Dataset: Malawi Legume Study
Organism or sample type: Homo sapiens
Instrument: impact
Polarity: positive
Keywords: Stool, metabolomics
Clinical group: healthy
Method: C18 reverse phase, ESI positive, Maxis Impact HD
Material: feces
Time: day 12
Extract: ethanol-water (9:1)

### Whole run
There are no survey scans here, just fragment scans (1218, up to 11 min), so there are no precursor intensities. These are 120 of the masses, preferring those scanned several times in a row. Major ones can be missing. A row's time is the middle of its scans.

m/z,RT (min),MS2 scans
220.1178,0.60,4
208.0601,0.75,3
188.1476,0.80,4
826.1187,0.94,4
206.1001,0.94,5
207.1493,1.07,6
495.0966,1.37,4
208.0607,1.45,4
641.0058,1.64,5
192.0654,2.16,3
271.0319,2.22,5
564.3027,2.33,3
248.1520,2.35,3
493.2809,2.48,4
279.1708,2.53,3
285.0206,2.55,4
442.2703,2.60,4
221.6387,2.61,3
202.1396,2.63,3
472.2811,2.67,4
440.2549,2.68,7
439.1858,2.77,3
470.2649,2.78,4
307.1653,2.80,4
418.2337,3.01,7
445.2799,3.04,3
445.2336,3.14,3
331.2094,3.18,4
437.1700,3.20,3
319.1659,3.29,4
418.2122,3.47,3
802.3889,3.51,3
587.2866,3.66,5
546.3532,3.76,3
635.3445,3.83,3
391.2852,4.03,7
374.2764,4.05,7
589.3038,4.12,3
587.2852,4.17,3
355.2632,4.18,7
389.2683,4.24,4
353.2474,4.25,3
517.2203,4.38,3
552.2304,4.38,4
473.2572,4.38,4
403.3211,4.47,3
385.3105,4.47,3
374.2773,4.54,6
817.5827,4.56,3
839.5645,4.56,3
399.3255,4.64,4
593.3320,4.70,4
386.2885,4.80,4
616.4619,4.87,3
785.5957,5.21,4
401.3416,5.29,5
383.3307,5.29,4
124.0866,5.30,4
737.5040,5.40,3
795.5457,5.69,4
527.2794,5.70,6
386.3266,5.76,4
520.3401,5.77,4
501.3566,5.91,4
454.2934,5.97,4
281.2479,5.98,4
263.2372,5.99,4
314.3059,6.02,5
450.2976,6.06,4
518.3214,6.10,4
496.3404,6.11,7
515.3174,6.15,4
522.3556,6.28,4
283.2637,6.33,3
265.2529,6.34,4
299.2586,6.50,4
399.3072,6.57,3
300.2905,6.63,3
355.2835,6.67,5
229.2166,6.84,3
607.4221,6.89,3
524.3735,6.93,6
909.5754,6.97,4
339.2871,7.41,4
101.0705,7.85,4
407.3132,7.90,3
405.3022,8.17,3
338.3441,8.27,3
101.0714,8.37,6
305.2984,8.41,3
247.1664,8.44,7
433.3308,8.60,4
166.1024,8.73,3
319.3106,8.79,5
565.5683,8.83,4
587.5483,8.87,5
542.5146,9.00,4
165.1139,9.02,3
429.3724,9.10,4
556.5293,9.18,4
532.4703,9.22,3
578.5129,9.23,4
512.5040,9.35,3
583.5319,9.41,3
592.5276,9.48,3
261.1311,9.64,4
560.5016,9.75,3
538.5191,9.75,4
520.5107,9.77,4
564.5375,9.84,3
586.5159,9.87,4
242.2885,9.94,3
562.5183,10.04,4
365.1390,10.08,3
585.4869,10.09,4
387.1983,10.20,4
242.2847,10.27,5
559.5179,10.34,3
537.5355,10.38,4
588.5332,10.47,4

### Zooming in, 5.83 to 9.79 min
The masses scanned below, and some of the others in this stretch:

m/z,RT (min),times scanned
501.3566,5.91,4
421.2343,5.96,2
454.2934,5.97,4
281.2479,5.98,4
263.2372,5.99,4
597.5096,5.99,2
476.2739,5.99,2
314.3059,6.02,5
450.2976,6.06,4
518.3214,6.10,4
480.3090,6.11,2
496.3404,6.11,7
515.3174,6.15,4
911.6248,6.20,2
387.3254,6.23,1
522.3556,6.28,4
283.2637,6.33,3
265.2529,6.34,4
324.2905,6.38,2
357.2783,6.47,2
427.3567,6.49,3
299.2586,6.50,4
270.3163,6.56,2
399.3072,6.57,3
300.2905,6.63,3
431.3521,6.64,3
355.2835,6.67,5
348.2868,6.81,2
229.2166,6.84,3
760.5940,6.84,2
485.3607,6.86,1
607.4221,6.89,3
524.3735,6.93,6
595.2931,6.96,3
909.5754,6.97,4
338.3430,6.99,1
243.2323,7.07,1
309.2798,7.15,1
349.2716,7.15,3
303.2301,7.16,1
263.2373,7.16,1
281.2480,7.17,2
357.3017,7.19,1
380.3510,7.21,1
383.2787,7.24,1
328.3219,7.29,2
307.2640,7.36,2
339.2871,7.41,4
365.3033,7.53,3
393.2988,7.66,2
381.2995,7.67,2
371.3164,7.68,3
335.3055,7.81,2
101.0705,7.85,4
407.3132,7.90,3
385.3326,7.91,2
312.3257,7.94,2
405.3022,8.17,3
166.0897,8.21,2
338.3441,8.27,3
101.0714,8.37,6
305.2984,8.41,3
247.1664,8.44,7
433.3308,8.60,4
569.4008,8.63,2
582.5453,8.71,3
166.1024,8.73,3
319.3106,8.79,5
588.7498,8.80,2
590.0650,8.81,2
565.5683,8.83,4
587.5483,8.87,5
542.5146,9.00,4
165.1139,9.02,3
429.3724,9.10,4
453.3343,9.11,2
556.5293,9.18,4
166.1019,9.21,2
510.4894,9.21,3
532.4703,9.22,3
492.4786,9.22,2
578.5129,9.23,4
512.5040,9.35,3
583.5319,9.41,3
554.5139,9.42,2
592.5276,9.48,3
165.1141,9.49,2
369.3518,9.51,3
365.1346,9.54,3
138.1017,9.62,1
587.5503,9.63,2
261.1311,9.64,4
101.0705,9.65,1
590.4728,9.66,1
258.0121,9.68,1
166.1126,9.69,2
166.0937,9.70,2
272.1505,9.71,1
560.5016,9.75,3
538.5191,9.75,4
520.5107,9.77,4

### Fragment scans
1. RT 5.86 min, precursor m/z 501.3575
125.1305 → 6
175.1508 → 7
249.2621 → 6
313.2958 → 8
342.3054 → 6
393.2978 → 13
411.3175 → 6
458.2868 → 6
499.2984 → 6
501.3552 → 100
Tentative composition C31H49O5+.

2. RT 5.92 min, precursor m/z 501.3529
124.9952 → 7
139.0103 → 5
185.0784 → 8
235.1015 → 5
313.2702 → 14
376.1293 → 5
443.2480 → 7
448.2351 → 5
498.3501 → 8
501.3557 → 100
No annotation.

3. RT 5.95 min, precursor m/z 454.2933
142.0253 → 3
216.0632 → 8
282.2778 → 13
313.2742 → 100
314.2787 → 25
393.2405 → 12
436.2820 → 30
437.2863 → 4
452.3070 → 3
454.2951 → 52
Fragments are those of a lysophosphatidylethanolamine. Mass fits LPE 16:0, C21H44NO7P, as [M+H]+. The spectrum gives chain length, not branching or attachment site.
Fragment ions: 216.0632 C5H15NO6P+ | 282.2778 C18H36NO+ (loss of C3H9O6P) | 313.2742 C19H37O3+ (loss of C2H8NO4P) | 393.2405 C19H38O6P+ (loss of C2H7NO) | 436.2820 C21H43NO6P+ (loss of H2O) | 454.2951 C21H45NO7P+ (precursor)

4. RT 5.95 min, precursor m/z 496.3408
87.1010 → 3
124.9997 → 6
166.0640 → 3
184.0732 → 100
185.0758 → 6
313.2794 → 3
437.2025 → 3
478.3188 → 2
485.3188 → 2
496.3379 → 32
Tentative composition C24H51NO7P+. Likely class: Glycerophospholipids.
Fragment ions: 124.9997 C2H6O4P+ | 184.0732 C5H15NO4P+ | 496.3379 C24H51NO7P+ (precursor)

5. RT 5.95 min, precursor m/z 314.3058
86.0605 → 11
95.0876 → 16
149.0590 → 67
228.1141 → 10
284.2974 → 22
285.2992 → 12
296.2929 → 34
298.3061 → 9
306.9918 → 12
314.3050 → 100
The ion is C19H40NO2+.

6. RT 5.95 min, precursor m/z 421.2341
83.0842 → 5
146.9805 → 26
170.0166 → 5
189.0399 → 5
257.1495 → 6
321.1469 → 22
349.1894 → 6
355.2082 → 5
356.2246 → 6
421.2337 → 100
Tentatively Tri(butoxyethyl)phosphate, CCCCOCCOP(=O)(OCCOCCCC)OCCOCCCC (C18H39O7P, [M+Na]+).

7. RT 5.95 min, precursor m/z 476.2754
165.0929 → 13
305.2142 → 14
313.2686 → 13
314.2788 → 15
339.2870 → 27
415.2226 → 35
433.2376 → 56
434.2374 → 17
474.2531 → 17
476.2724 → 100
Elutes with scan 3, and together they fit one molecule, C21H44NO7P, as [M+H]+ there and [M+Na]+ here. The ion is then C21H44NNaO7P+.

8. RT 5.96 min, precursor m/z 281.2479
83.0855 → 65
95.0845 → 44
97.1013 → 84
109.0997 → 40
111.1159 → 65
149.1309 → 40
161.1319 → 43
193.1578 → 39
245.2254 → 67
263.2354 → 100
C18H33O2+; most likely C18H32O2 as [M+H]+. No structure assigned. Likely class: Fatty Acyls.
Fragment ions: 83.0855 C6H11+ (loss of C12H22O2) | 95.0845 C7H11+ (loss of C11H22O2) | 97.1013 C7H13+ (loss of C11H20O2) | 111.1159 C8H15+ (loss of C10H18O2) | 193.1578 C13H21O+ (loss of C5H12O) | 245.2254 C18H29+ (loss of 2 H2O) | 263.2354 C18H31O+ (loss of H2O)

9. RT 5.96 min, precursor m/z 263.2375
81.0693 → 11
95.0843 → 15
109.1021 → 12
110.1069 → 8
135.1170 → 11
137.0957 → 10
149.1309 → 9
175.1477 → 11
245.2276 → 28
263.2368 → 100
Elutes with scan 8, and together they fit one molecule, C18H32O2, as [M+H]+ there and [M+H-H2O]+ here. The ion is then C18H31O+.

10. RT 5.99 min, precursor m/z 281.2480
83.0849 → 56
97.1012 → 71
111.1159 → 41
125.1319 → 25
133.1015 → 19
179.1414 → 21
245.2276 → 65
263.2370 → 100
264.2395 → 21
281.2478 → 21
C18H33O2+; most likely C18H32O2 as [M+H]+. No structure assigned.
Fragment ions: 83.0849 C6H11+ (loss of C12H22O2) | 97.1012 C7H13+ (loss of C11H20O2) | 111.1159 C8H15+ (loss of C10H18O2) | 125.1319 C9H17+ (loss of C9H16O2) | 133.1015 C10H13+ | 263.2370 C18H31O+ (loss of H2O) | 281.2478 C18H33O2+ (precursor)

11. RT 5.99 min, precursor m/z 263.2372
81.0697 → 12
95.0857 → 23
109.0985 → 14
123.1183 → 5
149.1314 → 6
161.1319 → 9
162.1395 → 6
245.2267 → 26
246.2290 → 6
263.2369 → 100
Elutes with scan 8, and together they fit one molecule, C18H32O2, as [M+H]+ there and [M+H-H2O]+ here. That would make the ion C18H31O+.
Fragment ions: 81.0697 C6H9+ (loss of C12H22O) | 95.0857 C7H11+ (loss of C11H20O) | 149.1314 C11H17+ (loss of C7H14O) | 161.1319 C12H17+ (loss of C6H14O) | 162.1395 C12H18+• | 245.2267 C18H29+ (loss of H2O) | 263.2369 C18H31O+ (precursor)

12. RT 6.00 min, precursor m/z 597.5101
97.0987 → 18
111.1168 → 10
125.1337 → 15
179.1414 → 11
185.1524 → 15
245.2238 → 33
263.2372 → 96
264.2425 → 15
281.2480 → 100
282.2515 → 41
The ion is C36H69O6+. A better scan would help confirm this.
Fragment ions: 111.1168 C8H15+ | 185.1524 C11H21O2+ | 263.2372 C18H31O+ | 281.2480 C18H33O2+

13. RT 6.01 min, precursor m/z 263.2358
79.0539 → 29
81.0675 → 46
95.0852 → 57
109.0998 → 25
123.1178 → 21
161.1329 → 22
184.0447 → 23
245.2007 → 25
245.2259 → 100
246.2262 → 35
Appears at about the same time as scan 8, and together they fit one molecule, C18H32O2, as [M+H]+ there and [M+H-H2O]+ here. From this scan alone: Fragments with one fitting formula: 161.1329 C12H17+, 95.0852 C7H11+, 79.0539 C6H7+.

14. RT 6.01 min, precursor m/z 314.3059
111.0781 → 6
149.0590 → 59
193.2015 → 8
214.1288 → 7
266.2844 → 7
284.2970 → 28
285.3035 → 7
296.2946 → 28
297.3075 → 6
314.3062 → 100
Tentative composition C19H40NO2+.

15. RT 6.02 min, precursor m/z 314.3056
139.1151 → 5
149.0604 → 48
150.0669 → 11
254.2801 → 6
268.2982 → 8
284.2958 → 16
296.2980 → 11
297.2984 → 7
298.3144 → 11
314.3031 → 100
C19H40NO2+; most likely C19H39NO2 as [M+H]+. No structure assigned.

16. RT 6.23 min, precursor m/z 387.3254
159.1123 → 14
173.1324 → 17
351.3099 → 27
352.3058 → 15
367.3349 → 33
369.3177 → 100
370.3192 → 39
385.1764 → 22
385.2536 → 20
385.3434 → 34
Tentative composition C26H43O2+.

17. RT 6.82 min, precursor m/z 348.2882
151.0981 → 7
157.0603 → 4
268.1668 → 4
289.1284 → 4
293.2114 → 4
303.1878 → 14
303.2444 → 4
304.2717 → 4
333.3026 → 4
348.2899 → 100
Tentative composition C22H38NO2+. A better scan would help confirm this.

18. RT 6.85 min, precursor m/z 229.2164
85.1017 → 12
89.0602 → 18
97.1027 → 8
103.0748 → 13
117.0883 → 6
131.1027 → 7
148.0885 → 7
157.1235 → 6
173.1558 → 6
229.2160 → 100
The ion is C14H29O2+.

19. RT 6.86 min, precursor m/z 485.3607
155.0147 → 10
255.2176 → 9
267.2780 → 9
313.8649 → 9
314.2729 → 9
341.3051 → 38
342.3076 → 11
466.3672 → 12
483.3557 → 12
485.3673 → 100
Unknown.

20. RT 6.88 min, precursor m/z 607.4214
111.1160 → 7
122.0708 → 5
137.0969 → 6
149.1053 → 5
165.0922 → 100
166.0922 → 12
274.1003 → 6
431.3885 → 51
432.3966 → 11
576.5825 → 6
The ion is C35H59O8+. A better scan would help confirm this.

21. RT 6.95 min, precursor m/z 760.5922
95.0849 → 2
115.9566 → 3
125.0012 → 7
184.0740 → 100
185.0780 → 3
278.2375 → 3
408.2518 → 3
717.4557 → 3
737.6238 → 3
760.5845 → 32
Tentative composition C41H83N3O7P+. A better scan would help confirm this.

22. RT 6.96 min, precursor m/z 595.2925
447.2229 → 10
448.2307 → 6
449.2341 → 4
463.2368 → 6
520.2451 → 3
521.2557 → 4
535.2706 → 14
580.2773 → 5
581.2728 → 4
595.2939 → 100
Tentative composition C35H39N4O5+. Likely class: Tetrapyrroles and derivatives.
Fragment ions: 463.2368 C31H31N2O2+ (loss of C4H8N2O3) | 520.2451 C34H34NO4+ (loss of CH5N3O) | 521.2557 C32H33N4O3+ (loss of C3H6O2) | 535.2706 C33H35N4O3+ (loss of C2H4O2) | 581.2728 C34H37N4O5+ (loss of CH2)

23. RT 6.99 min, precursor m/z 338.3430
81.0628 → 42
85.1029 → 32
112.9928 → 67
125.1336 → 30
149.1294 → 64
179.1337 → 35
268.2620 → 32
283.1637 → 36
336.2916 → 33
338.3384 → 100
Tentative composition C22H44NO+. A better scan would help confirm this.

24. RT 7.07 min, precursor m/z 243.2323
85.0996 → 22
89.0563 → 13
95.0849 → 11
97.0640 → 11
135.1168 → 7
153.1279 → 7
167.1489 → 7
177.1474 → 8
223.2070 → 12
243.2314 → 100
The ion is C15H31O2+.

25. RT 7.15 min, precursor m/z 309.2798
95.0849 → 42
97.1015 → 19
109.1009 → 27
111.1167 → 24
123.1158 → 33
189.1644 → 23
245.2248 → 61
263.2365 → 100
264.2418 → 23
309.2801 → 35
Tentatively the lipid FA 18:2 ethyl ester (C20H36O2, [M+H]+).
Fragment ions: 95.0849 C7H11+ | 97.1015 C7H13+ | 109.1009 C8H13+ | 111.1167 C8H15+ (loss of C12H22O2) | 123.1158 C9H15+ (loss of C11H22O2) | 245.2248 C18H29+ | 263.2365 C18H31O+ (loss of C2H6O) | 309.2801 C20H37O2+ (precursor)

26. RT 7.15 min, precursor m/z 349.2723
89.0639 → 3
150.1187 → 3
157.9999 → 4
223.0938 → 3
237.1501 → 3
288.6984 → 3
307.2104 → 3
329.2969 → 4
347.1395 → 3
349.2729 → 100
Tentative composition C22H37O3+. A better scan would help confirm this.

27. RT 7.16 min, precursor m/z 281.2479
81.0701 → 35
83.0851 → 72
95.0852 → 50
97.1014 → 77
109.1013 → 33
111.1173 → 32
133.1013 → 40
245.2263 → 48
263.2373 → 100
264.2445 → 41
C18H33O2+; most likely C18H32O2 as [M+H]+. No structure assigned. Likely class: Fatty Acyls.
Fragment ions: 81.0701 C6H9+ | 83.0851 C6H11+ (loss of C12H22O2) | 95.0852 C7H11+ (loss of C11H22O2) | 97.1014 C7H13+ (loss of C11H20O2) | 109.1013 C8H13+ (loss of C10H20O2) | 111.1173 C8H15+ (loss of C10H18O2) | 133.1013 C10H13+ | 245.2263 C18H29+ (loss of 2 H2O) | 263.2373 C18H31O+ (loss of H2O)

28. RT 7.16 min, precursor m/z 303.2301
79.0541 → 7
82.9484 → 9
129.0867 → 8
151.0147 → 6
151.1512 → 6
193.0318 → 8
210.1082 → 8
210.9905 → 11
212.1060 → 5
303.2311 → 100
Appears at about the same time as scan 27, and together they fit one molecule, C18H32O2, as [M+H]+ there and [M+Na]+ here. Without that clue: Tentative composition C20H31O2+. A better scan would help confirm this.

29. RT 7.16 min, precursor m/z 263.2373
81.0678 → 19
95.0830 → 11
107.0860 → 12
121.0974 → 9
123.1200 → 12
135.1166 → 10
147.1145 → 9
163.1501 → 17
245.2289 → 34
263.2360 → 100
Elutes with scan 27, and the two masses fit one molecule, C18H32O2, as [M+H]+ there and [M+H-H2O]+ here. That would make the ion C18H31O+.

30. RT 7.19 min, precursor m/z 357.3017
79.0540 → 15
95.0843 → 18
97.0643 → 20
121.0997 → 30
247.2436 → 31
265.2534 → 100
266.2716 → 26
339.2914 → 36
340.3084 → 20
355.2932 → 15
Tentative composition C21H41O4+.

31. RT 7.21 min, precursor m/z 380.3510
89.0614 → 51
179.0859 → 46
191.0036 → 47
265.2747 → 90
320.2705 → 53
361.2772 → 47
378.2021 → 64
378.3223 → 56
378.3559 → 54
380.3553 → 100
Tentative composition C24H46NO2+. A better scan would help confirm this.

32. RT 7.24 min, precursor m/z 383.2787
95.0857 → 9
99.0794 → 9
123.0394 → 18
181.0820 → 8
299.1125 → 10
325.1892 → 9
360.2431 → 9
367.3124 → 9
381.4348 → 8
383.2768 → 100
Tentative composition C22H39O5+.

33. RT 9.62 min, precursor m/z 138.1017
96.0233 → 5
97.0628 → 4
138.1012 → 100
Tentative composition C7H12N3+. A better scan would help confirm this.

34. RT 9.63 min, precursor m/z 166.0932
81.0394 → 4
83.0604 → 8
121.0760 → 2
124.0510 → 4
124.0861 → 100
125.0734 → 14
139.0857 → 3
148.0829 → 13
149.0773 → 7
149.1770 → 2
Losses from the precursor: H2O to 148.0829. Fragments with one fitting formula: 83.0604 C4H7N2+.

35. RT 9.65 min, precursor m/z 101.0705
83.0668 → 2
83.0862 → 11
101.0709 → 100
The ion is C4H9N2O+. A better scan would help confirm this.

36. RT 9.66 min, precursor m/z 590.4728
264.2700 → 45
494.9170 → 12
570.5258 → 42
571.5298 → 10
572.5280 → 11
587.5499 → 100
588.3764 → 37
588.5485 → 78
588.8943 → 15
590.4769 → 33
Tentative composition C34H65NNaO5+. A better scan would help confirm this. Some main peaks are unassigned, so the spectrum may be mixed.

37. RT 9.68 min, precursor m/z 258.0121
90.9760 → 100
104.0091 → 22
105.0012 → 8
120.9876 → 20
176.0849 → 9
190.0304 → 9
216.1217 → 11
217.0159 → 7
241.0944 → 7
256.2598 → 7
Reads as inorganic or metal-containing ion. A better scan would help confirm this.

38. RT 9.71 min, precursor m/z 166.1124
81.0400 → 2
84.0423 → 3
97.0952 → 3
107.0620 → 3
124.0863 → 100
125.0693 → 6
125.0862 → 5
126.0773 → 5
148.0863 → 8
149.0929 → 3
Unassigned.

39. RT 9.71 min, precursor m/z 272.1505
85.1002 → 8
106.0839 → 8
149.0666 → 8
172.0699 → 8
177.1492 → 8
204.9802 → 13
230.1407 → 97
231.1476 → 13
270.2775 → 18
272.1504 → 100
Fragments with one fitting formula: 85.1002 C6H13+.

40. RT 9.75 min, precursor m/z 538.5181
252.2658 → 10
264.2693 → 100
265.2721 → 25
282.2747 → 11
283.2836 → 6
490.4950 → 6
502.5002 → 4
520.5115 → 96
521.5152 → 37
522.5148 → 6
C34H67NO3, seen as [M+H]+: Cer 18:1;O2/16:0. Double-bond positions are not determined.
Fragment ions: 264.2693 C18H34N+ | 490.4950 C33H64NO+ (loss of CH4O2)

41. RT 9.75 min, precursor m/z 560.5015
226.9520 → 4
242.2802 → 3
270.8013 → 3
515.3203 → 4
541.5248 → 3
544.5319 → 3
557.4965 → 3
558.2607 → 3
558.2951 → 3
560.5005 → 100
Comes out with scan 40, and together they fit one molecule, C34H67NO3, as [M+H]+ there and [M+Na]+ here. From this scan alone: Tentative composition C36H66NO3+. A better scan would help confirm this.

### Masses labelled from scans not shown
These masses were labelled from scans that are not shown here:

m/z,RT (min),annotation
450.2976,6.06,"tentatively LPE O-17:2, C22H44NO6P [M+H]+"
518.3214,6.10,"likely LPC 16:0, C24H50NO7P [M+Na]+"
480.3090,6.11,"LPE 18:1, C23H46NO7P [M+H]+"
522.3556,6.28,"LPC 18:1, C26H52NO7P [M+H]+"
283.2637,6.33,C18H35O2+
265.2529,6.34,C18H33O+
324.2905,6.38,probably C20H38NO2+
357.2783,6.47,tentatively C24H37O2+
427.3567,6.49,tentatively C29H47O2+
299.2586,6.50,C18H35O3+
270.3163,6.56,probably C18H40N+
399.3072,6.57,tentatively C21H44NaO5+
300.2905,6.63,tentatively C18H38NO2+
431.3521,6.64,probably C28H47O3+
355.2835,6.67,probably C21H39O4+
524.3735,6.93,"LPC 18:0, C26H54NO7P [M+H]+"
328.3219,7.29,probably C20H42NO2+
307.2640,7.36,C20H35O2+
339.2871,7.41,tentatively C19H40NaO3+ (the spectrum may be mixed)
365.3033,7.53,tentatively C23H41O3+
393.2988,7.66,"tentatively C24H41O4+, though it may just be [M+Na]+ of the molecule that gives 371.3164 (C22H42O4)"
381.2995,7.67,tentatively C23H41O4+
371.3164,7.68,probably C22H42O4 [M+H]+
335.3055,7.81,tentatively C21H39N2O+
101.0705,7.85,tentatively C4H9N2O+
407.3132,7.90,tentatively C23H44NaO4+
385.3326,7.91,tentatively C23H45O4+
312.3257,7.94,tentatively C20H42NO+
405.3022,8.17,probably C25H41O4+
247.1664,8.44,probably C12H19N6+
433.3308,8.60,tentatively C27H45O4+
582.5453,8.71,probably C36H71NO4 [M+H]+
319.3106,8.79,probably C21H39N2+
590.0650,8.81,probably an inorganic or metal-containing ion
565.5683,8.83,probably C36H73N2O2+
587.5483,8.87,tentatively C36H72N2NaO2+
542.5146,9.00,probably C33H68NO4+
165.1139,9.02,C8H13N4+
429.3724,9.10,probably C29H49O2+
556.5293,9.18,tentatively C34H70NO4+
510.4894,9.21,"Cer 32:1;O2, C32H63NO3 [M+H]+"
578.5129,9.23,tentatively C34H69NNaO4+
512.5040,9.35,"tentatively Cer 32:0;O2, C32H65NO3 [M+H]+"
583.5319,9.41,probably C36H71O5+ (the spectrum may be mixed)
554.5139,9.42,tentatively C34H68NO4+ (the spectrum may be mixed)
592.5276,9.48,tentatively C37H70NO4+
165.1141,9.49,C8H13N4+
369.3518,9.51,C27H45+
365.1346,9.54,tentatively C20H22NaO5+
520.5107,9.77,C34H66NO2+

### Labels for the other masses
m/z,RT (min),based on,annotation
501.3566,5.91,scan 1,tentatively C31H49O5+
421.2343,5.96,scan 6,"tentatively Tri(butoxyethyl)phosphate, C18H39O7P [M+Na]+, usually a lab contaminant"
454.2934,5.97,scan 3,"LPE 16:0, C21H44NO7P [M+H]+"
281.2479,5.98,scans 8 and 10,probably C18H32O2 [M+H]+
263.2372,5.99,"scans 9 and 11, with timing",probably [M+H-H2O]+ of the molecule that gives 281.2479 (C18H32O2)
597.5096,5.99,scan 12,probably C36H69O6+
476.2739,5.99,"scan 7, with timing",probably [M+Na]+ of the molecule that gives 454.2934 (LPE 16:0)
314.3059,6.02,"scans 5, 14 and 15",probably C19H39NO2 [M+H]+
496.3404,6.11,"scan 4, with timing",probably [M+H]+ of the molecule that gives 518.3214 (likely LPC 16:0)
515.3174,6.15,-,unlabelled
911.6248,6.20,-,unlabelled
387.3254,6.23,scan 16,tentatively C26H43O2+
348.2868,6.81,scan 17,tentatively C22H38NO2+
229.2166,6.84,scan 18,probably C14H29O2+
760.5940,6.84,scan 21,tentatively C41H83N3O7P+
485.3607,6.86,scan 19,unlabelled
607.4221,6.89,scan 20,probably C35H59O8+
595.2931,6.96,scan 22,tentatively C35H39N4O5+
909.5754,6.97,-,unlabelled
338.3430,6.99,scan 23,tentatively C22H44NO+
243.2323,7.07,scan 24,probably C15H31O2+
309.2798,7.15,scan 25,"tentatively FA 18:2 ethyl ester, C20H36O2 [M+H]+"
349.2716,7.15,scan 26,tentatively C22H37O3+
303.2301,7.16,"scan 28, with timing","tentatively C20H31O2+, though it may just be [M+Na]+ of the molecule that gives 281.2480 (C18H32O2)"
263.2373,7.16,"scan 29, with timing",probably [M+H-H2O]+ of the molecule that gives 281.2480 (C18H32O2)
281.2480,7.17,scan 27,probably C18H32O2 [M+H]+
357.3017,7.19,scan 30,tentatively C21H41O4+
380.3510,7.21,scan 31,tentatively C24H46NO2+
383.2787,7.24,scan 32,tentatively C22H39O5+
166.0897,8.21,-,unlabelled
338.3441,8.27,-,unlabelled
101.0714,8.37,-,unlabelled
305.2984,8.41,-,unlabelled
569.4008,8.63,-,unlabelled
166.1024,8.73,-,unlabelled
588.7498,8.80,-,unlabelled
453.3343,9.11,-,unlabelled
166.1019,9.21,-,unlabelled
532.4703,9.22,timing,probably [M+Na]+ of the molecule that gives 510.4894 (Cer 32:1;O2)
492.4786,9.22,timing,probably [M+H-H2O]+ of the molecule that gives 510.4894 (Cer 32:1;O2)
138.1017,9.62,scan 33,tentatively C7H12N3+
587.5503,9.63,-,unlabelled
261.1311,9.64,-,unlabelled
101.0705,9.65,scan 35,probably C4H9N2O+
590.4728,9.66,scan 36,tentatively C34H65NNaO5+ (the spectrum may be mixed)
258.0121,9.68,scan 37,probably an inorganic or metal-containing ion
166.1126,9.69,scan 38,unlabelled
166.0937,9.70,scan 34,unlabelled
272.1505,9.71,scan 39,unlabelled
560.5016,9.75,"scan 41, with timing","tentatively C36H66NO3+, though it may just be [M+Na]+ of the molecule that gives 538.5191 (putatively Cer 18:1;O2/16:0)"
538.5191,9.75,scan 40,"putatively Cer 18:1;O2/16:0, C34H67NO3 [M+H]+"

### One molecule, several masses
- At 5.97 min, 2 masses probably come from one molecule, LPE 16:0 (C21H44NO7P): 454.2934 [M+H]+ and 476.2739 [M+Na]+.
- At 5.98 min, 2 masses probably come from one molecule, C18H32O2: 281.2479 [M+H]+ and 263.2372 [M+H-H2O]+.
- At 6.10 min, 2 masses probably come from one molecule, likely LPC 16:0 (C24H50NO7P): 518.3214 [M+Na]+ and 496.3404 [M+H]+.
- At 7.17 min, 2 masses probably come from one molecule, C18H32O2: 281.2480 [M+H]+ and 263.2373 [M+H-H2O]+.
- At 9.21 min, 3 masses probably come from one molecule, Cer 32:1;O2 (C32H63NO3): 510.4894 [M+H]+, 532.4703 [M+Na]+ and 492.4786 [M+H-H2O]+.